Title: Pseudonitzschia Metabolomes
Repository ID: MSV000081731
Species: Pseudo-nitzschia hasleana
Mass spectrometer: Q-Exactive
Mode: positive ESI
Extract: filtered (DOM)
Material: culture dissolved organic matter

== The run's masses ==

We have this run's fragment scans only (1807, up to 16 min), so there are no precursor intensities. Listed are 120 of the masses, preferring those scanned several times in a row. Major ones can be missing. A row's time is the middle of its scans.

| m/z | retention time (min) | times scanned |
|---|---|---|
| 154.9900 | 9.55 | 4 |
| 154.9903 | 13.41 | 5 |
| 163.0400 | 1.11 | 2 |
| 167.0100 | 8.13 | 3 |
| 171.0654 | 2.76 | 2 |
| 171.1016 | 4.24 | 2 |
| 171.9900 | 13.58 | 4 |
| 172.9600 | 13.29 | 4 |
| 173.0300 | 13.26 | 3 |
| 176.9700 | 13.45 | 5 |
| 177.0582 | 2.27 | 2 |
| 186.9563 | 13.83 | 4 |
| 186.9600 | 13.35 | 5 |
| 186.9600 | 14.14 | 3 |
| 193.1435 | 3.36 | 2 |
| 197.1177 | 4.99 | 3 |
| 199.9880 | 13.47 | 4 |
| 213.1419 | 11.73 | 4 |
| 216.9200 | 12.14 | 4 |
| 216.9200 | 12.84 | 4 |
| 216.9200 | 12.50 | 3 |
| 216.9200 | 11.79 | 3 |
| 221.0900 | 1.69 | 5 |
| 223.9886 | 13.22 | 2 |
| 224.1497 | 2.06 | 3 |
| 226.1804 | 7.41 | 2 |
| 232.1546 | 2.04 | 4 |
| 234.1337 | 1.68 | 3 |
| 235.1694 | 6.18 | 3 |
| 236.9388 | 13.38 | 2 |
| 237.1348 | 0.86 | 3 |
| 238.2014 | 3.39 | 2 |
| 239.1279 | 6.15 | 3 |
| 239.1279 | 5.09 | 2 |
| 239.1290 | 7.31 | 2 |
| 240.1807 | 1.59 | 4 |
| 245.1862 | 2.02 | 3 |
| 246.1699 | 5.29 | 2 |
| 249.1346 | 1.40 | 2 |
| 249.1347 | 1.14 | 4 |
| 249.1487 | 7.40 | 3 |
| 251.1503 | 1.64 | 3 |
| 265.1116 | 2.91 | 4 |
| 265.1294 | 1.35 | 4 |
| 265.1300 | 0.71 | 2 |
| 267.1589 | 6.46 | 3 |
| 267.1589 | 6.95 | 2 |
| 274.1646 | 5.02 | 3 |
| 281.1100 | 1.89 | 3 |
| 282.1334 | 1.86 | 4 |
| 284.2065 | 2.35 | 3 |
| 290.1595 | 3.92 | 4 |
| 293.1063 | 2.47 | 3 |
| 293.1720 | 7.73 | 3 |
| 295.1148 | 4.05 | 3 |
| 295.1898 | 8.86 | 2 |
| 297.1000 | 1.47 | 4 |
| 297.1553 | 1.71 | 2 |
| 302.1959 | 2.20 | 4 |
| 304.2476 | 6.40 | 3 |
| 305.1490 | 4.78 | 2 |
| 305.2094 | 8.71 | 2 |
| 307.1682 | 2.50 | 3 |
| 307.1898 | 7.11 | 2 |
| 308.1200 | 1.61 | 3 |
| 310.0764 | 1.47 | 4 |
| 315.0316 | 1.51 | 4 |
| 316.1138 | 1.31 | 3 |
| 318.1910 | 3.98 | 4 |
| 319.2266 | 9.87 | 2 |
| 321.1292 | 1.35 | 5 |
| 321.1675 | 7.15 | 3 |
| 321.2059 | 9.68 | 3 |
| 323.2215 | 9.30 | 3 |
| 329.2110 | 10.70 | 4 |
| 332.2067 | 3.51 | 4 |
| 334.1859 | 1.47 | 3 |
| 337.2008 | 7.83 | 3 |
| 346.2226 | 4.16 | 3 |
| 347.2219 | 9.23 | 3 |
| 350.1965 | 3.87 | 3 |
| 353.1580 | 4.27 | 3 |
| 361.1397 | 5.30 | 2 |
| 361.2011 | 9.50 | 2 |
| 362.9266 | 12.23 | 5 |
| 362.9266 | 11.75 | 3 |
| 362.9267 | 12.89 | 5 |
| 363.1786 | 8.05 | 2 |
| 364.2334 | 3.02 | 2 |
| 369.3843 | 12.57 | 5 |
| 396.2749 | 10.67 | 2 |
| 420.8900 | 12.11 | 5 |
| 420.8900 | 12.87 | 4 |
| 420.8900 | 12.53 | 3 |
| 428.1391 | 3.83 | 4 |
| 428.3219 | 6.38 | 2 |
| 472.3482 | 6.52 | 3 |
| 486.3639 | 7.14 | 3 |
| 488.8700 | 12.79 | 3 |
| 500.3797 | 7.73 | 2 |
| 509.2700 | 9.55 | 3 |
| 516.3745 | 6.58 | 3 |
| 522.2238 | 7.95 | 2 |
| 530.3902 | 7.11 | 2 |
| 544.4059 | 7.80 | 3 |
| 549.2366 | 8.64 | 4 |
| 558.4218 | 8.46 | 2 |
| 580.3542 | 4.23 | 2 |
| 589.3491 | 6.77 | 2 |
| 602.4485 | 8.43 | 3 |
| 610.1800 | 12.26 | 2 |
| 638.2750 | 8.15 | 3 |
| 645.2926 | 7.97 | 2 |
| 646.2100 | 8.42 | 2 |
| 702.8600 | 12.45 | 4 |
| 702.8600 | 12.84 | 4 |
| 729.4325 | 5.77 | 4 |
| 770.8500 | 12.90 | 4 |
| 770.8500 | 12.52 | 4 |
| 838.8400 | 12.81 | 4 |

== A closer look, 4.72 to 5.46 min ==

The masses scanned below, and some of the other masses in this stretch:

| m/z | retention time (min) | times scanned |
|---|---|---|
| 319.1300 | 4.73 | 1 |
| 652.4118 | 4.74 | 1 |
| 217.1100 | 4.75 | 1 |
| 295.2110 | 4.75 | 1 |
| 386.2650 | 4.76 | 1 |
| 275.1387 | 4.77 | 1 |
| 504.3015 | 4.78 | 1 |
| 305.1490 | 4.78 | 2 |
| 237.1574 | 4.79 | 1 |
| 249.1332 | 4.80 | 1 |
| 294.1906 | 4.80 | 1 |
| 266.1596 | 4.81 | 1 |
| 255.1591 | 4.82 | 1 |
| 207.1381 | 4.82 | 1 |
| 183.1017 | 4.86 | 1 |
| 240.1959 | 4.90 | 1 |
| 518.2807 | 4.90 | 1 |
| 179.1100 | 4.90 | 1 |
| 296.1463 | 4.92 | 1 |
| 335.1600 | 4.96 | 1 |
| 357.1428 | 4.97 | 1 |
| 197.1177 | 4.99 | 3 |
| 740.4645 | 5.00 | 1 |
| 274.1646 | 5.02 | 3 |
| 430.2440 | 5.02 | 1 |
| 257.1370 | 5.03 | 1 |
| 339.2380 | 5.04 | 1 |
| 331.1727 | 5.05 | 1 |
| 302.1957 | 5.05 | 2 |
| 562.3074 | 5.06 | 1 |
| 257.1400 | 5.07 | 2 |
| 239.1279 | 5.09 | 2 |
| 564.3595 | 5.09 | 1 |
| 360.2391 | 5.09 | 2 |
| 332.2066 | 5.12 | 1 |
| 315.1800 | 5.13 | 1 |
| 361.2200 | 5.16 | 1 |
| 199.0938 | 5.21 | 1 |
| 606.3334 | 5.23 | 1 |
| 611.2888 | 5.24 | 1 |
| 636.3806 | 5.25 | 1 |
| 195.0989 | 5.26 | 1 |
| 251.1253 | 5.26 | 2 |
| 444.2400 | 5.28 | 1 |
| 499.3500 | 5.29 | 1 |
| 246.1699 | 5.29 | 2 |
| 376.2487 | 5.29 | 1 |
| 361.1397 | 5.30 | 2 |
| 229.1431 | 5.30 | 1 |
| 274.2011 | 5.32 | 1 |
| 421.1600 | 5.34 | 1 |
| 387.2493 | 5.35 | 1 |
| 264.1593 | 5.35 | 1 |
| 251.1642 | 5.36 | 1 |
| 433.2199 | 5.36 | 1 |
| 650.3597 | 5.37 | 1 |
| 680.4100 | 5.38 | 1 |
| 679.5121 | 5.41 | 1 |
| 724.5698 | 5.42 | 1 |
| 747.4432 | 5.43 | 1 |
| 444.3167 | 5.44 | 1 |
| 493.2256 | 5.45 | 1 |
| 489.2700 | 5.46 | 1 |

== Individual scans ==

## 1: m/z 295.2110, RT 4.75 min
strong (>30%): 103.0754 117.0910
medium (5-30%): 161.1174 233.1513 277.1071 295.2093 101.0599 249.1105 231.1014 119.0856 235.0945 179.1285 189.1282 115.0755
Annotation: Likely formula C14H30O6 ([M+H]+, ion C14H31O6+).
Peak formulas, by exact mass: m/z 101.0599 C5H9O2+ | m/z 103.0754 C5H11O2+ loss of C9H20O4 | m/z 115.0755 C6H11O2+ | m/z 117.0910 C6H13O2+ loss of C8H18O4 | m/z 119.0856 C9H11+ | m/z 161.1174 C8H17O3+ loss of C6H14O3 | m/z 179.1285 C8H19O4+ loss of C6H12O2 | m/z 295.2093 precursor

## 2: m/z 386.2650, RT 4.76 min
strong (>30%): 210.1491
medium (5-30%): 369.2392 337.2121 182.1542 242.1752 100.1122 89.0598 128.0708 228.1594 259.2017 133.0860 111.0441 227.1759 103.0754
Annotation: Likely formula C19H35N3O5 ([M+H]+, ion C19H36N3O5+).
Peak formulas, by exact mass: m/z 100.1122 C6H14N+ | m/z 103.0754 C5H11O2+ | m/z 111.0441 C6H7O2+ | m/z 128.0708 C6H10NO2+ | m/z 182.1542 C11H20NO+ | m/z 210.1491 C12H20NO2+ loss of C7H16N2O3 | m/z 227.1759 C12H23N2O2+ loss of C7H13NO3 | m/z 228.1594 C12H22NO3+ loss of C7H14N2O2 | m/z 242.1752 C13H24NO3+ loss of C6H12N2O2 | m/z 259.2017 C13H27N2O3+ loss of C6H9NO2 | m/z 337.2121 C18H29N2O4+ | m/z 369.2392 C19H33N2O5+ loss of NH3

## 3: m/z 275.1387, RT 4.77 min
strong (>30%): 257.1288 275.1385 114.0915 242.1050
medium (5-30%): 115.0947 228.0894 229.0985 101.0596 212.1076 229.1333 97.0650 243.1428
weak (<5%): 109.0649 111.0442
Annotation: Likely formula C15H18N2O3 ([M+H]+, ion C15H19N2O3+).
Peak formulas, by exact mass: m/z 97.0650 C6H9O+ loss of C9H10N2O2 | m/z 101.0596 C5H9O2+ loss of C10H10N2O | m/z 114.0915 C6H12NO+ loss of C9H7NO2 | m/z 212.1076 C14H14NO+ loss of CH5NO2 | m/z 228.0894 C13H12N2O2+• | m/z 229.1333 C14H17N2O+ loss of CH2O2 | m/z 242.1050 C14H14N2O2+• | m/z 257.1288 C15H17N2O2+ loss of H2O | m/z 275.1385 precursor

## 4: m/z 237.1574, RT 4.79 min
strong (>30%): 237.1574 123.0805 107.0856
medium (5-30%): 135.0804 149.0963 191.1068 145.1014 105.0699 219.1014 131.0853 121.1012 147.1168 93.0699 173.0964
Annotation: Likely formula C11H22N2O2 ([M+Na]+, ion C11H22N2NaO2+). This ion alone may not settle the call.
Peak formulas, by exact mass: m/z 93.0699 C7H9+ | m/z 105.0699 C8H9+ | m/z 107.0856 C8H11+ | m/z 121.1012 C9H13+ | m/z 123.0805 C8H11O+ | m/z 131.0853 C10H11+ | m/z 135.0804 C9H11O+ | m/z 145.1014 C11H13+ | m/z 147.1168 C11H15+ | m/z 149.0963 C10H13O+ | m/z 237.1574 precursor

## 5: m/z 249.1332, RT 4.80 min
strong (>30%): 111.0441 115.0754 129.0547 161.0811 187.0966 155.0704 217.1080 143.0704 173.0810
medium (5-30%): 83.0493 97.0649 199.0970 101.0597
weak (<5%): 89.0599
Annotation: Likely formula C11H20O6 ([M+H]+, ion C11H21O6+).
Peak formulas, by exact mass: m/z 83.0493 C5H7O+ loss of C6H14O5 | m/z 97.0649 C6H9O+ loss of C5H12O5 | m/z 101.0597 C5H9O2+ loss of C6H12O4 | m/z 111.0441 C6H7O2+ | m/z 115.0754 C6H11O2+ loss of C5H10O4 | m/z 129.0547 C6H9O3+ loss of C5H12O3 | m/z 143.0704 C7H11O3+ loss of C4H10O3 | m/z 155.0704 C8H11O3+ | m/z 161.0811 C7H13O4+ loss of C4H8O2 | m/z 173.0810 C8H13O4+ loss of C3H8O2 | m/z 187.0966 C9H15O4+ loss of C2H6O2 | m/z 199.0970 C10H15O4+ | m/z 217.1080 C10H17O5+ loss of CH4O
Ranked candidates for C11H20O6 [M+H]+: 6-O-[2-(2-hydroxyethoxy)ethyl] 1-O-methyl hexanedioate, COC(=O)CCCCC(=O)OCCOCCO (in silico): 0.13 | O=C(O)CCCCCC(=O)OCCOCCO (in silico): 0.04 | none of these: 0.83

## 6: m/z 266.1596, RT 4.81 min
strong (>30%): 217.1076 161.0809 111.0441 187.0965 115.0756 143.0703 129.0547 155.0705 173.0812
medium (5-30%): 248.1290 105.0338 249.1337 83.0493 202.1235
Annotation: Elutes with scan 5, and the two masses fit one molecule, C11H20O6, as [M+H]+ there and [M+NH4]+ here. So this ion is probably C11H24NO6+.
Peak formulas, by exact mass: m/z 83.0493 C5H7O+ | m/z 105.0338 C7H5O+ | m/z 111.0441 C6H7O2+ | m/z 115.0756 C6H11O2+ loss of C5H13NO4 | m/z 129.0547 C6H9O3+ | m/z 143.0703 C7H11O3+ | m/z 155.0705 C8H11O3+ | m/z 161.0809 C7H13O4+ loss of C4H11NO2 | m/z 173.0812 C8H13O4+ | m/z 187.0965 C9H15O4+ | m/z 217.1076 C10H17O5+ | m/z 249.1337 C11H21O6+ loss of NH3
Ranked candidates for C11H20O6 [M+NH4]+: 6-O-[2-(2-hydroxyethoxy)ethyl] 1-O-methyl hexanedioate, COC(=O)CCCCC(=O)OCCOCCO (in silico): 0.15 | O=C(O)CCCCCC(=O)OCCOCCO (in silico): 0.03 | none of these: 0.82

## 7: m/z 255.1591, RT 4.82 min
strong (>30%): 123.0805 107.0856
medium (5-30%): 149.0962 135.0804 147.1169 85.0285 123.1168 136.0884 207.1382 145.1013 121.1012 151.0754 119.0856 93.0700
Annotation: Likely formula C14H22O4 ([M+H]+, ion C14H23O4+).
Peak formulas, by exact mass: m/z 85.0285 C4H5O2+ loss of C10H18O2 | m/z 93.0700 C7H9+ loss of C7H14O4 | m/z 107.0856 C8H11+ loss of C6H12O4 | m/z 119.0856 C9H11+ loss of C5H12O4 | m/z 121.1012 C9H13+ loss of C5H10O4 | m/z 123.0805 C8H11O+ loss of C6H12O3 | m/z 123.1168 C9H15+ loss of C5H8O4 | m/z 135.0804 C9H11O+ loss of C5H12O3 | m/z 145.1013 C11H13+ | m/z 147.1169 C11H15+ loss of C3H8O4 | m/z 149.0962 C10H13O+ loss of C4H10O3 | m/z 151.0754 C9H11O2+ loss of C5H12O2 | m/z 207.1382 C13H19O2+ loss of CH4O2

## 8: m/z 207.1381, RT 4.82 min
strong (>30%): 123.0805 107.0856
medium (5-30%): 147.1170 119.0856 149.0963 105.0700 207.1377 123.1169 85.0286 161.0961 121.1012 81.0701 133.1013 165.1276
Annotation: Ion formula C13H19O2+; adduct and structure open.
Peak formulas, by exact mass: m/z 81.0701 C6H9+ loss of C7H10O2 | m/z 85.0286 C4H5O2+ loss of C9H14 | m/z 105.0700 C8H9+ loss of C5H10O2 | m/z 107.0856 C8H11+ loss of C5H8O2 | m/z 119.0856 C9H11+ loss of C4H8O2 | m/z 121.1012 C9H13+ loss of C4H6O2 | m/z 123.0805 C8H11O+ loss of C5H8O | m/z 123.1169 C9H15+ loss of C4H4O2 | m/z 133.1013 C10H13+ loss of C3H6O2 | m/z 147.1170 C11H15+ loss of C2H4O2 | m/z 149.0963 C10H13O+ loss of C3H6O | m/z 161.0961 C11H13O+ loss of C2H6O | m/z 165.1276 C11H17O+ loss of C2H2O | m/z 207.1377 precursor
Ranked candidates for C13H18O2 [M+H]+: 4-Oxo-b-ionone, CC(=O)C=CC1=C(C)C(=O)CCC1(C)C: 0.04 | 3,5,5-trimethyl-4-[(E)-3-oxobut-1-enyl]cyclohex-2-en-1-one, CC(=O)C=CC1C(C)=CC(=O)CC1(C)C: 0.04 | CC1=CCC2(O1)C(C)=CC(=O)CC2(C)C: 0.04 | none of these: 0.88

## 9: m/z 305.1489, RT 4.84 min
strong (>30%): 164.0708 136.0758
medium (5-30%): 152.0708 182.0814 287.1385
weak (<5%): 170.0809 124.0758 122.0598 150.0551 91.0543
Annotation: Ion formula C16H21N2O4+; adduct and structure open. Likely class: Pyridines and derivatives.
Peak formulas, by exact mass: m/z 124.0758 C7H10NO+ loss of C9H11NO3 | m/z 136.0758 C8H10NO+ loss of C8H11NO3 | m/z 152.0708 C8H10NO2+ loss of C8H11NO2 | m/z 164.0708 C9H10NO2+ loss of C7H11NO2 | m/z 170.0809 C8H12NO3+ loss of C8H9NO | m/z 182.0814 C9H12NO3+ loss of C7H9NO | m/z 287.1385 C16H19N2O3+ loss of H2O

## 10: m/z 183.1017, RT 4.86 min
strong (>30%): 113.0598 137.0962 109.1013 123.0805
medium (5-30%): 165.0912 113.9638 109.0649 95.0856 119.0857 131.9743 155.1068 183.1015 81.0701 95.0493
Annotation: Likely formula C10H14O3 ([M+H]+, ion C10H15O3+).
Peak formulas, by exact mass: m/z 81.0701 C6H9+ loss of C4H6O3 | m/z 95.0493 C6H7O+ loss of C4H8O2 | m/z 95.0856 C7H11+ loss of C3H4O3 | m/z 109.0649 C7H9O+ loss of C3H6O2 | m/z 109.1013 C8H13+ loss of C2H2O3 | m/z 113.0598 C6H9O2+ loss of C4H6O | m/z 119.0857 C9H11+ loss of CH2O2 + H2O | m/z 123.0805 C8H11O+ loss of C2H4O2 | m/z 137.0962 C9H13O+ loss of CH2O2 | m/z 155.1068 C9H15O2+ loss of CO | m/z 165.0912 C10H13O2+ loss of H2O | m/z 183.1015 precursor

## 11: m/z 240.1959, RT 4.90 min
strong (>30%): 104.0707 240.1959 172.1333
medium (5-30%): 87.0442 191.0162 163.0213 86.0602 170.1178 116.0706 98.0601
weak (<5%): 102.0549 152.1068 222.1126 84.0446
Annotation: Likely formula C14H25NO2 ([M+H]+, ion C14H26NO2+).
Peak formulas, by exact mass: m/z 86.0602 C4H8NO+ loss of C10H18O | m/z 87.0442 C4H7O2+ loss of C10H19N | m/z 98.0601 C5H8NO+ loss of C9H18O | m/z 104.0707 C4H10NO2+ loss of C10H16 | m/z 116.0706 C5H10NO2+ loss of C9H16 | m/z 170.1178 C9H16NO2+ loss of C5H10 | m/z 172.1333 C9H18NO2+ loss of C5H8 | m/z 240.1959 precursor
Ranked candidates for C14H25NO2 [M+H]+: CC(C)=CCN(CC=C(C)C)CCCC(=O)O (in silico): 0.11 | none of these: 0.89

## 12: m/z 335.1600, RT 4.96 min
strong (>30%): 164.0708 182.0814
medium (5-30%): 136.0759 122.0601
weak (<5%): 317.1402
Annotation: Ion formula C17H23N2O5+; adduct and structure open.
Peak formulas, by exact mass: m/z 122.0601 C7H8NO+ | m/z 136.0759 C8H10NO+ loss of C9H13NO4 | m/z 164.0708 C9H10NO2+ loss of C8H13NO3 | m/z 182.0814 C9H12NO3+ loss of C8H11NO2
Ranked candidates for C17H22N2O5 [M+H]+: CC(=O)c1c(C)[nH]c(C(=O)N2CC3COCCC3(C(=O)O)C2)c1C: 0.34 | none of these: 0.66

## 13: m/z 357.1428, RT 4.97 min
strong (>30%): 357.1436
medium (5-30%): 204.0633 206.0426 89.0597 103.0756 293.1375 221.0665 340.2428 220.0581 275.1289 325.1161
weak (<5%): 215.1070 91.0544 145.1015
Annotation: Ion formula C17H22N2NaO5+; adduct and structure open. This ion alone may not settle the call.
Peak formulas, by exact mass: m/z 91.0544 C7H7+ | m/z 103.0756 C5H11O2+ | m/z 145.1015 C11H13+ | m/z 204.0633 C9H11NNaO3+ loss of C8H11NO2 | m/z 206.0426 C8H9NNaO4+ loss of C9H13NO | m/z 215.1070 C14H15O2+ loss of C3H7N2NaO3 | m/z 220.0581 C9H11NNaO4+ loss of C8H11NO | m/z 221.0665 C9H12NNaO4+• | m/z 275.1289 C16H19O4+ loss of CH3N2NaO | m/z 325.1161 C16H18N2NaO4+ loss of CH4O | m/z 357.1436 precursor

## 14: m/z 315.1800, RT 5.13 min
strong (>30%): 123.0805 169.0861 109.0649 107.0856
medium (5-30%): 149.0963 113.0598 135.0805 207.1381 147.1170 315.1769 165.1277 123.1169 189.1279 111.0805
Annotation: Ion formula C16H27O6+; adduct and structure open.
Peak formulas, by exact mass: m/z 107.0856 C8H11+ | m/z 109.0649 C7H9O+ | m/z 111.0805 C7H11O+ | m/z 113.0598 C6H9O2+ | m/z 123.0805 C8H11O+ loss of C8H16O5 | m/z 123.1169 C9H15+ loss of C7H12O6 | m/z 135.0805 C9H11O+ loss of C7H16O5 | m/z 147.1170 C11H15+ loss of C5H12O6 | m/z 149.0963 C10H13O+ loss of C6H14O5 | m/z 165.1277 C11H17O+ loss of C5H10O5 | m/z 169.0861 C9H13O3+ loss of C7H14O3 | m/z 189.1279 C13H17O+ | m/z 207.1381 C13H19O2+ loss of C3H8O4 | m/z 315.1769 precursor

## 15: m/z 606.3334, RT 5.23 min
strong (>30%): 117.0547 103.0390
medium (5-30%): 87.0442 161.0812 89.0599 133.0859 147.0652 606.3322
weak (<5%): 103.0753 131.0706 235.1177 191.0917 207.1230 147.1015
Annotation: Likely COC(=O)COCCOCCOCCOCCOCCOCCOCCOCCOCCOCCOCC(=O)O (C25H48O15, [M+NH4]+). Likely class: Carboxylic acids and derivatives.
Peak formulas, by exact mass: m/z 87.0442 C4H7O2+ | m/z 89.0599 C4H9O2+ | m/z 103.0390 C4H7O3+ | m/z 103.0753 C5H11O2+ | m/z 117.0547 C5H9O3+ | m/z 133.0859 C6H13O3+ | m/z 147.0652 C6H11O4+ | m/z 161.0812 C7H13O4+ | m/z 606.3322 precursor
Ranked candidates for C25H48O15 [M+NH4]+: COC(=O)COCCOCCOCCOCCOCCOCCOCCOCCOCCOCCOCC(=O)O: 0.71 | none of these: 0.29

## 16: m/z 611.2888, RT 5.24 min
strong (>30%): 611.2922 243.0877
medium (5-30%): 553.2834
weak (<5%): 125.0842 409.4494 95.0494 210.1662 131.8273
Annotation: Elutes with scan 15, and together they fit one molecule, C25H48O15, as [M+NH4]+ there and [M+Na]+ here. That would make the ion C25H48NaO15+.

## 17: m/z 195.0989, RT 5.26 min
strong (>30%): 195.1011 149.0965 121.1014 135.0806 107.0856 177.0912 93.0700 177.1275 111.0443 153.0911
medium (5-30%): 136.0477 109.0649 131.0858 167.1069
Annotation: Unknown.

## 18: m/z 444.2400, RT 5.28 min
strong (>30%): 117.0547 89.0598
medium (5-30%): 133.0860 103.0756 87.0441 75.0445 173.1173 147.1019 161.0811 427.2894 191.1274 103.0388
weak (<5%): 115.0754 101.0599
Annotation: Small ions: 173.1173 C9H17O3+, 161.0811 C7H13O4+, 147.1019 C7H15O3+, 133.0860 C6H13O3+, 117.0547 C5H9O3+, 103.0756 C5H11O2+, 103.0388 C4H7O3+, 89.0598 C4H9O2+, 87.0441 C4H7O2+, 75.0445 C3H7O2+. Often a marker: 133.0860 (polyethylene glycol unit), 89.0598 (polyethylene glycol unit); isomers are possible.

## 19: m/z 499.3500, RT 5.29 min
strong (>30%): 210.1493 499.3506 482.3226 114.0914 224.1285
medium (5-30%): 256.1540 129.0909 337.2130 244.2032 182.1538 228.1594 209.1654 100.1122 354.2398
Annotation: Likely formula C25H46N4O6 ([M+H]+, ion C25H47N4O6+). Likely class: Fatty Acyls.
Peak formulas, by exact mass: m/z 100.1122 C6H14N+ | m/z 114.0914 C6H12NO+ | m/z 129.0909 C7H13O2+ | m/z 182.1538 C11H20NO+ | m/z 209.1654 C12H21N2O+ | m/z 210.1493 C12H20NO2+ | m/z 224.1285 C12H18NO3+ | m/z 228.1594 C12H22NO3+ | m/z 256.1540 C13H22NO4+ | m/z 337.2130 C18H29N2O4+ loss of C7H18N2O2 | m/z 354.2398 C18H32N3O4+ loss of C7H15NO2 | m/z 482.3226 C25H44N3O6+ loss of NH3 | m/z 499.3506 precursor

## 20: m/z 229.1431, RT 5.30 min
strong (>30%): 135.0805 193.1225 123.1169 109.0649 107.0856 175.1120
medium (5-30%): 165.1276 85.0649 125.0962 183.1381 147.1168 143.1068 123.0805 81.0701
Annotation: Ion formula C12H21O4+; adduct and structure open.
Peak formulas, by exact mass: m/z 81.0701 C6H9+ loss of C6H12O4 | m/z 85.0649 C5H9O+ loss of C7H12O3 | m/z 107.0856 C8H11+ loss of C4H10O4 | m/z 109.0649 C7H9O+ loss of C5H12O3 | m/z 123.0805 C8H11O+ loss of C4H10O3 | m/z 123.1169 C9H15+ loss of C3H6O4 | m/z 125.0962 C8H13O+ loss of C4H8O3 | m/z 135.0805 C9H11O+ | m/z 143.1068 C8H15O2+ loss of C4H6O2 | m/z 147.1168 C11H15+ | m/z 165.1276 C11H17O+ loss of CH2O2 + H2O | m/z 175.1120 C12H15O+ loss of 3 H2O | m/z 183.1381 C11H19O2+ loss of CH2O2 | m/z 193.1225 C12H17O2+ loss of 2 H2O

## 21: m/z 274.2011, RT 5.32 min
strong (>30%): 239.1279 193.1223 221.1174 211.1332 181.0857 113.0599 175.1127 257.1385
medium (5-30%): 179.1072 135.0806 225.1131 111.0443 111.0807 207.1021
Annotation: Likely formula C14H24O4 ([M+NH4]+, ion C14H28NO4+).

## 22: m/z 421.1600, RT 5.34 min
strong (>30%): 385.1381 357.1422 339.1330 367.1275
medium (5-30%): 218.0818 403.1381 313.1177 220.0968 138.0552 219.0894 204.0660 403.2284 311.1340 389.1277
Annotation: Neutral losses: 2 H2O to 385.1381, 3 H2O to 367.1275, C8H13NO5 to 218.0818. Small ions: 138.0552 C7H8NO2+.

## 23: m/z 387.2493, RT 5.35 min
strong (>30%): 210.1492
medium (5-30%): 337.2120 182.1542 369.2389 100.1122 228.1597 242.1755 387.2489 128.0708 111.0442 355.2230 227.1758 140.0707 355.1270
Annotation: Likely formula C19H34N2O6 ([M+H]+, ion C19H35N2O6+).
Peak formulas, by exact mass: m/z 100.1122 C6H14N+ | m/z 111.0442 C6H7O2+ | m/z 128.0708 C6H10NO2+ | m/z 140.0707 C7H10NO2+ | m/z 182.1542 C11H20NO+ | m/z 210.1492 C12H20NO2+ loss of C7H15NO4 | m/z 227.1758 C12H23N2O2+ loss of C7H12O4 | m/z 228.1597 C12H22NO3+ loss of C7H13NO3 | m/z 242.1755 C13H24NO3+ loss of C6H11NO3 | m/z 337.2120 C18H29N2O4+ | m/z 355.2230 C18H31N2O5+ loss of CH4O | m/z 369.2389 C19H33N2O5+ loss of H2O | m/z 387.2489 precursor

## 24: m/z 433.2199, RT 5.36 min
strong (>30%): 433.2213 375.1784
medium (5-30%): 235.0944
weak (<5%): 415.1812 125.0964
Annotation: Ion formula C22H34NaO7+; adduct and structure open.
Peak formulas, by exact mass: m/z 235.0944 C11H16NaO4+ loss of C11H18O3 | m/z 375.1784 C19H28NaO6+ loss of C3H6O | m/z 433.2213 precursor

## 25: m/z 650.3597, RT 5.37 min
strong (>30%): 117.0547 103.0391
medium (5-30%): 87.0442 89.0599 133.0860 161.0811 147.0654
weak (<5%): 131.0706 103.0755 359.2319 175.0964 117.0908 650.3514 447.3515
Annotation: Likely COC(=O)COCCOCCOCCOCCOCCOCCOCCOCCOCCOCCOCCOCC(=O)O (C27H52O16, [M+NH4]+). Likely class: Carboxylic acids and derivatives.
Peak formulas, by exact mass: m/z 87.0442 C4H7O2+ | m/z 89.0599 C4H9O2+ | m/z 103.0391 C4H7O3+ | m/z 117.0547 C5H9O3+ | m/z 131.0706 C6H11O3+ | m/z 133.0860 C6H13O3+ | m/z 147.0654 C6H11O4+ | m/z 161.0811 C7H13O4+
Ranked candidates for C27H52O16 [M+NH4]+: COC(=O)COCCOCCOCCOCCOCCOCCOCCOCCOCCOCCOCCOCC(=O)O: 0.71 | none of these: 0.29

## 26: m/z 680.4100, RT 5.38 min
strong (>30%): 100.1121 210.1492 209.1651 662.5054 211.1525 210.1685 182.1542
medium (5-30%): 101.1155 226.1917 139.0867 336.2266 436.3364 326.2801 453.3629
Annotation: Small ions: 139.0867 C7H11N2O+, 100.1121 C6H14N+.

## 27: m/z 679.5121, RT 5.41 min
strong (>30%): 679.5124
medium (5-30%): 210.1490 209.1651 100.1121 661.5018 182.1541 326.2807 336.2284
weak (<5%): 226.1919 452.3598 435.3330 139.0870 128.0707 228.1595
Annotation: [M+H]+ of C36H66N6O6; a weak lead is O=C1CCCCC(=O)NCCCCCCNC(=O)CCCCC(=O)NCCCCCCNC(=O)CCCCC(=O)NCCCCCCN1 or something close to it. Likely class: Lactams.
Peak formulas, by exact mass: m/z 100.1121 C6H14N+ | m/z 128.0707 C6H10NO2+ | m/z 139.0870 C7H11N2O+ | m/z 182.1541 C11H20NO+ | m/z 209.1651 C12H21N2O+ | m/z 210.1490 C12H20NO2+ | m/z 226.1919 C12H24N3O+ | m/z 228.1595 C12H22NO3+ | m/z 326.2807 C18H36N3O2+ | m/z 336.2284 C18H30N3O3+ | m/z 435.3330 C24H43N4O3+ | m/z 452.3598 C24H46N5O3+ | m/z 661.5018 C36H65N6O5+ loss of H2O | m/z 679.5124 precursor
Ranked candidates for C36H66N6O6 [M+H]+: O=C1CCCCC(=O)NCCCCCCNC(=O)CCCCC(=O)NCCCCCCNC(=O)CCCCC(=O)NCCCCCCN1: 0.35 | none of these: 0.65

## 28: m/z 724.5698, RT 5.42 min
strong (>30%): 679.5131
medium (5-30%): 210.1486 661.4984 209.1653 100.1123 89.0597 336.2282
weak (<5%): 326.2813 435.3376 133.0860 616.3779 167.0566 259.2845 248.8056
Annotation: Neutral losses: C2H7N to 679.5131. Small ions: 100.1123 C6H14N+, 89.0597 C4H9O2+.

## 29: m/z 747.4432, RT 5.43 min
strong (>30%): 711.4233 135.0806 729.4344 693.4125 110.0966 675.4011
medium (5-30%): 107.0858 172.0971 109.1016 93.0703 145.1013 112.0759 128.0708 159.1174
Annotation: Likely formula C40H62N2O11 ([M+H]+, ion C40H63N2O11+).
Peak formulas, by exact mass: m/z 93.0703 C7H9+ | m/z 107.0858 C8H11+ | m/z 109.1016 C8H13+ | m/z 110.0966 C7H12N+ | m/z 112.0759 C6H10NO+ | m/z 128.0708 C6H10NO2+ | m/z 135.0806 C9H11O+ | m/z 145.1013 C11H13+ | m/z 159.1174 C12H15+ | m/z 172.0971 C8H14NO3+ | m/z 675.4011 C40H55N2O7+ | m/z 693.4125 C40H57N2O8+ loss of 3 H2O | m/z 711.4233 C40H59N2O9+ loss of 2 H2O | m/z 729.4344 C40H61N2O10+ loss of H2O

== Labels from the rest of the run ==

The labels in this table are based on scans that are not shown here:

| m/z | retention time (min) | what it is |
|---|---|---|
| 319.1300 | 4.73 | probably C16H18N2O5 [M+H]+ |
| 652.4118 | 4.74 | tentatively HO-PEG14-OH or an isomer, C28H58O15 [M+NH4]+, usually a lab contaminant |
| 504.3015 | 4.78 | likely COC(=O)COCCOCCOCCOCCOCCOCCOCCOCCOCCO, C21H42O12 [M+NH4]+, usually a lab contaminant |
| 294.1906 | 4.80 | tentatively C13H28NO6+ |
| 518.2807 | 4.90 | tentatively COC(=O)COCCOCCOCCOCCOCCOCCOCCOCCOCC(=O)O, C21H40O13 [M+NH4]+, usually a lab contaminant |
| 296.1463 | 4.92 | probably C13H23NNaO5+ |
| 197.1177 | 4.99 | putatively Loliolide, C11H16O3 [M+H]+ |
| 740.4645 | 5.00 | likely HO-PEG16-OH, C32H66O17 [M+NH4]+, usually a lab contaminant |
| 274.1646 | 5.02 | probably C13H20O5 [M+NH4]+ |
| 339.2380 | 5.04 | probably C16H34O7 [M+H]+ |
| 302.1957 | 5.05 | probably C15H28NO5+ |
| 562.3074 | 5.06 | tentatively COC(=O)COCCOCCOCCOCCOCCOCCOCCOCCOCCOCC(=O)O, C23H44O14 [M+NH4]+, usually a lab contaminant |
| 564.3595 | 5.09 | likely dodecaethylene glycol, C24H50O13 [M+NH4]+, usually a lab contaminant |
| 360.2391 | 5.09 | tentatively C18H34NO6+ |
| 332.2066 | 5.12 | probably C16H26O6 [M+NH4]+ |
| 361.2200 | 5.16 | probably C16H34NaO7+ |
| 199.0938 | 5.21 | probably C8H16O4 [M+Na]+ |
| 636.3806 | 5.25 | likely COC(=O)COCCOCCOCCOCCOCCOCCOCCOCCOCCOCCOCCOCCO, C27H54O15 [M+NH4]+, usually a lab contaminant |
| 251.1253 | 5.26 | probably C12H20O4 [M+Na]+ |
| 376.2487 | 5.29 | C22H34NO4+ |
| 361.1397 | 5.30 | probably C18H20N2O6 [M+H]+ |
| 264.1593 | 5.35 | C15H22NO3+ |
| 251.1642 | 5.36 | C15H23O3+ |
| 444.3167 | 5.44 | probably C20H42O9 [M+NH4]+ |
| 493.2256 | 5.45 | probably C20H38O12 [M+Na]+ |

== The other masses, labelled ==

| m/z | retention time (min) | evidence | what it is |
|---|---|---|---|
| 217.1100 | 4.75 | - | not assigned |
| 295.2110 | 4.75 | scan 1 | probably C14H30O6 [M+H]+ |
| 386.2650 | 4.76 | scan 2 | probably C19H35N3O5 [M+H]+ |
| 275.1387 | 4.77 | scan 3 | probably C15H18N2O3 [M+H]+ |
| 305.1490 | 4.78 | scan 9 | C16H21N2O4+ |
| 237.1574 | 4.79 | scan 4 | probably C11H22N2O2 [M+Na]+ |
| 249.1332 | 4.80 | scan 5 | probably C11H20O6 [M+H]+ |
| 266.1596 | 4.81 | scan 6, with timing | probably [M+NH4]+ of the molecule that gives 249.1332 (C11H20O6) |
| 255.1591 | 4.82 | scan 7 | probably C14H22O4 [M+H]+ |
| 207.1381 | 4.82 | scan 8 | C13H19O2+ |
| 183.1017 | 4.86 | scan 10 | probably C10H14O3 [M+H]+ |
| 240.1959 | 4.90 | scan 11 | probably C14H25NO2 [M+H]+ |
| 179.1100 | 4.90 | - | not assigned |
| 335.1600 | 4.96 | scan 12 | C17H23N2O5+ |
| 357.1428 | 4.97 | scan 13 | probably C17H22N2NaO5+ |
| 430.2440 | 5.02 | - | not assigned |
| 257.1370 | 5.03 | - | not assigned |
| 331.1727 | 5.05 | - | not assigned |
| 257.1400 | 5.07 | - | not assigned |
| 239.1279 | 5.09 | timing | probably [M+H-H2O]+ of the molecule that gives 274.1646 (C13H20O5) |
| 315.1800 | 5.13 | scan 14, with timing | probably [M+H]+ of the molecule that gives 332.2066 (C16H26O6) |
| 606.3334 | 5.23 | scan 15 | likely COC(=O)COCCOCCOCCOCCOCCOCCOCCOCCOCCOCCOCC(=O)O, C25H48O15 [M+NH4]+, usually a lab contaminant |
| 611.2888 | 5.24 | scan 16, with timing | probably [M+Na]+ of the molecule that gives 606.3334 (C25H48O15), usually a lab contaminant |
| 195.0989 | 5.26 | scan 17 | not assigned |
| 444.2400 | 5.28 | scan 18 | not assigned |
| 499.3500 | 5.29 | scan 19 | probably C25H46N4O6 [M+H]+ |
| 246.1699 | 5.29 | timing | probably [M+NH4]+ of the molecule that gives 251.1253 (C12H20O4) |
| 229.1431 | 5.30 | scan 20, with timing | probably [M+H]+ of the molecule that gives 251.1253 (C12H20O4) |
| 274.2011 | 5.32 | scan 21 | probably C14H24O4 [M+NH4]+ |
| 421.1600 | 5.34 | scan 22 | not assigned |
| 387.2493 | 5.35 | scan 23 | probably C19H34N2O6 [M+H]+ |
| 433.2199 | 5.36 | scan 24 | C22H34NaO7+ |
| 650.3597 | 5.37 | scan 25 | likely COC(=O)COCCOCCOCCOCCOCCOCCOCCOCCOCCOCCOCCOCC(=O)O, C27H52O16 [M+NH4]+, usually a lab contaminant |
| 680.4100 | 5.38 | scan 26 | not assigned |
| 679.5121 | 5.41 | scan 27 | tentatively O=C1CCCCC(=O)NCCCCCCNC(=O)CCCCC(=O)NCCCCCCNC(=O)CCCCC(=O)NCCCCCCN1 or an isomer, C36H66N6O6 [M+H]+, usually a lab contaminant |
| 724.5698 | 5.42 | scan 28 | not assigned |
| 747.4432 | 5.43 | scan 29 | probably C40H62N2O11 [M+H]+ |
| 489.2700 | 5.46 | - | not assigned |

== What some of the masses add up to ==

- At 4.80 min, 2 masses probably come from one molecule, C11H20O6: 249.1332 [M+H]+ and 266.1596 [M+NH4]+.
- At 5.02 min, 2 masses probably come from one molecule, C13H20O5: 274.1646 [M+NH4]+ and 239.1279 [M+H-H2O]+.
- At 5.12 min, 2 masses probably come from one molecule, C16H26O6: 332.2066 [M+NH4]+ and 315.1800 [M+H]+.
- At 5.23 min, 2 masses probably come from one molecule, likely COC(=O)COCCOCCOCCOCCOCCOCCOCCOCCOCCOCCOCC(=O)O (C25H48O15), usually a lab contaminant: 606.3334 [M+NH4]+ and 611.2888 [M+Na]+.
- At 5.26 min, 3 masses probably come from one molecule, C12H20O4: 251.1253 [M+Na]+, 229.1431 [M+H]+ and 246.1699 [M+NH4]+.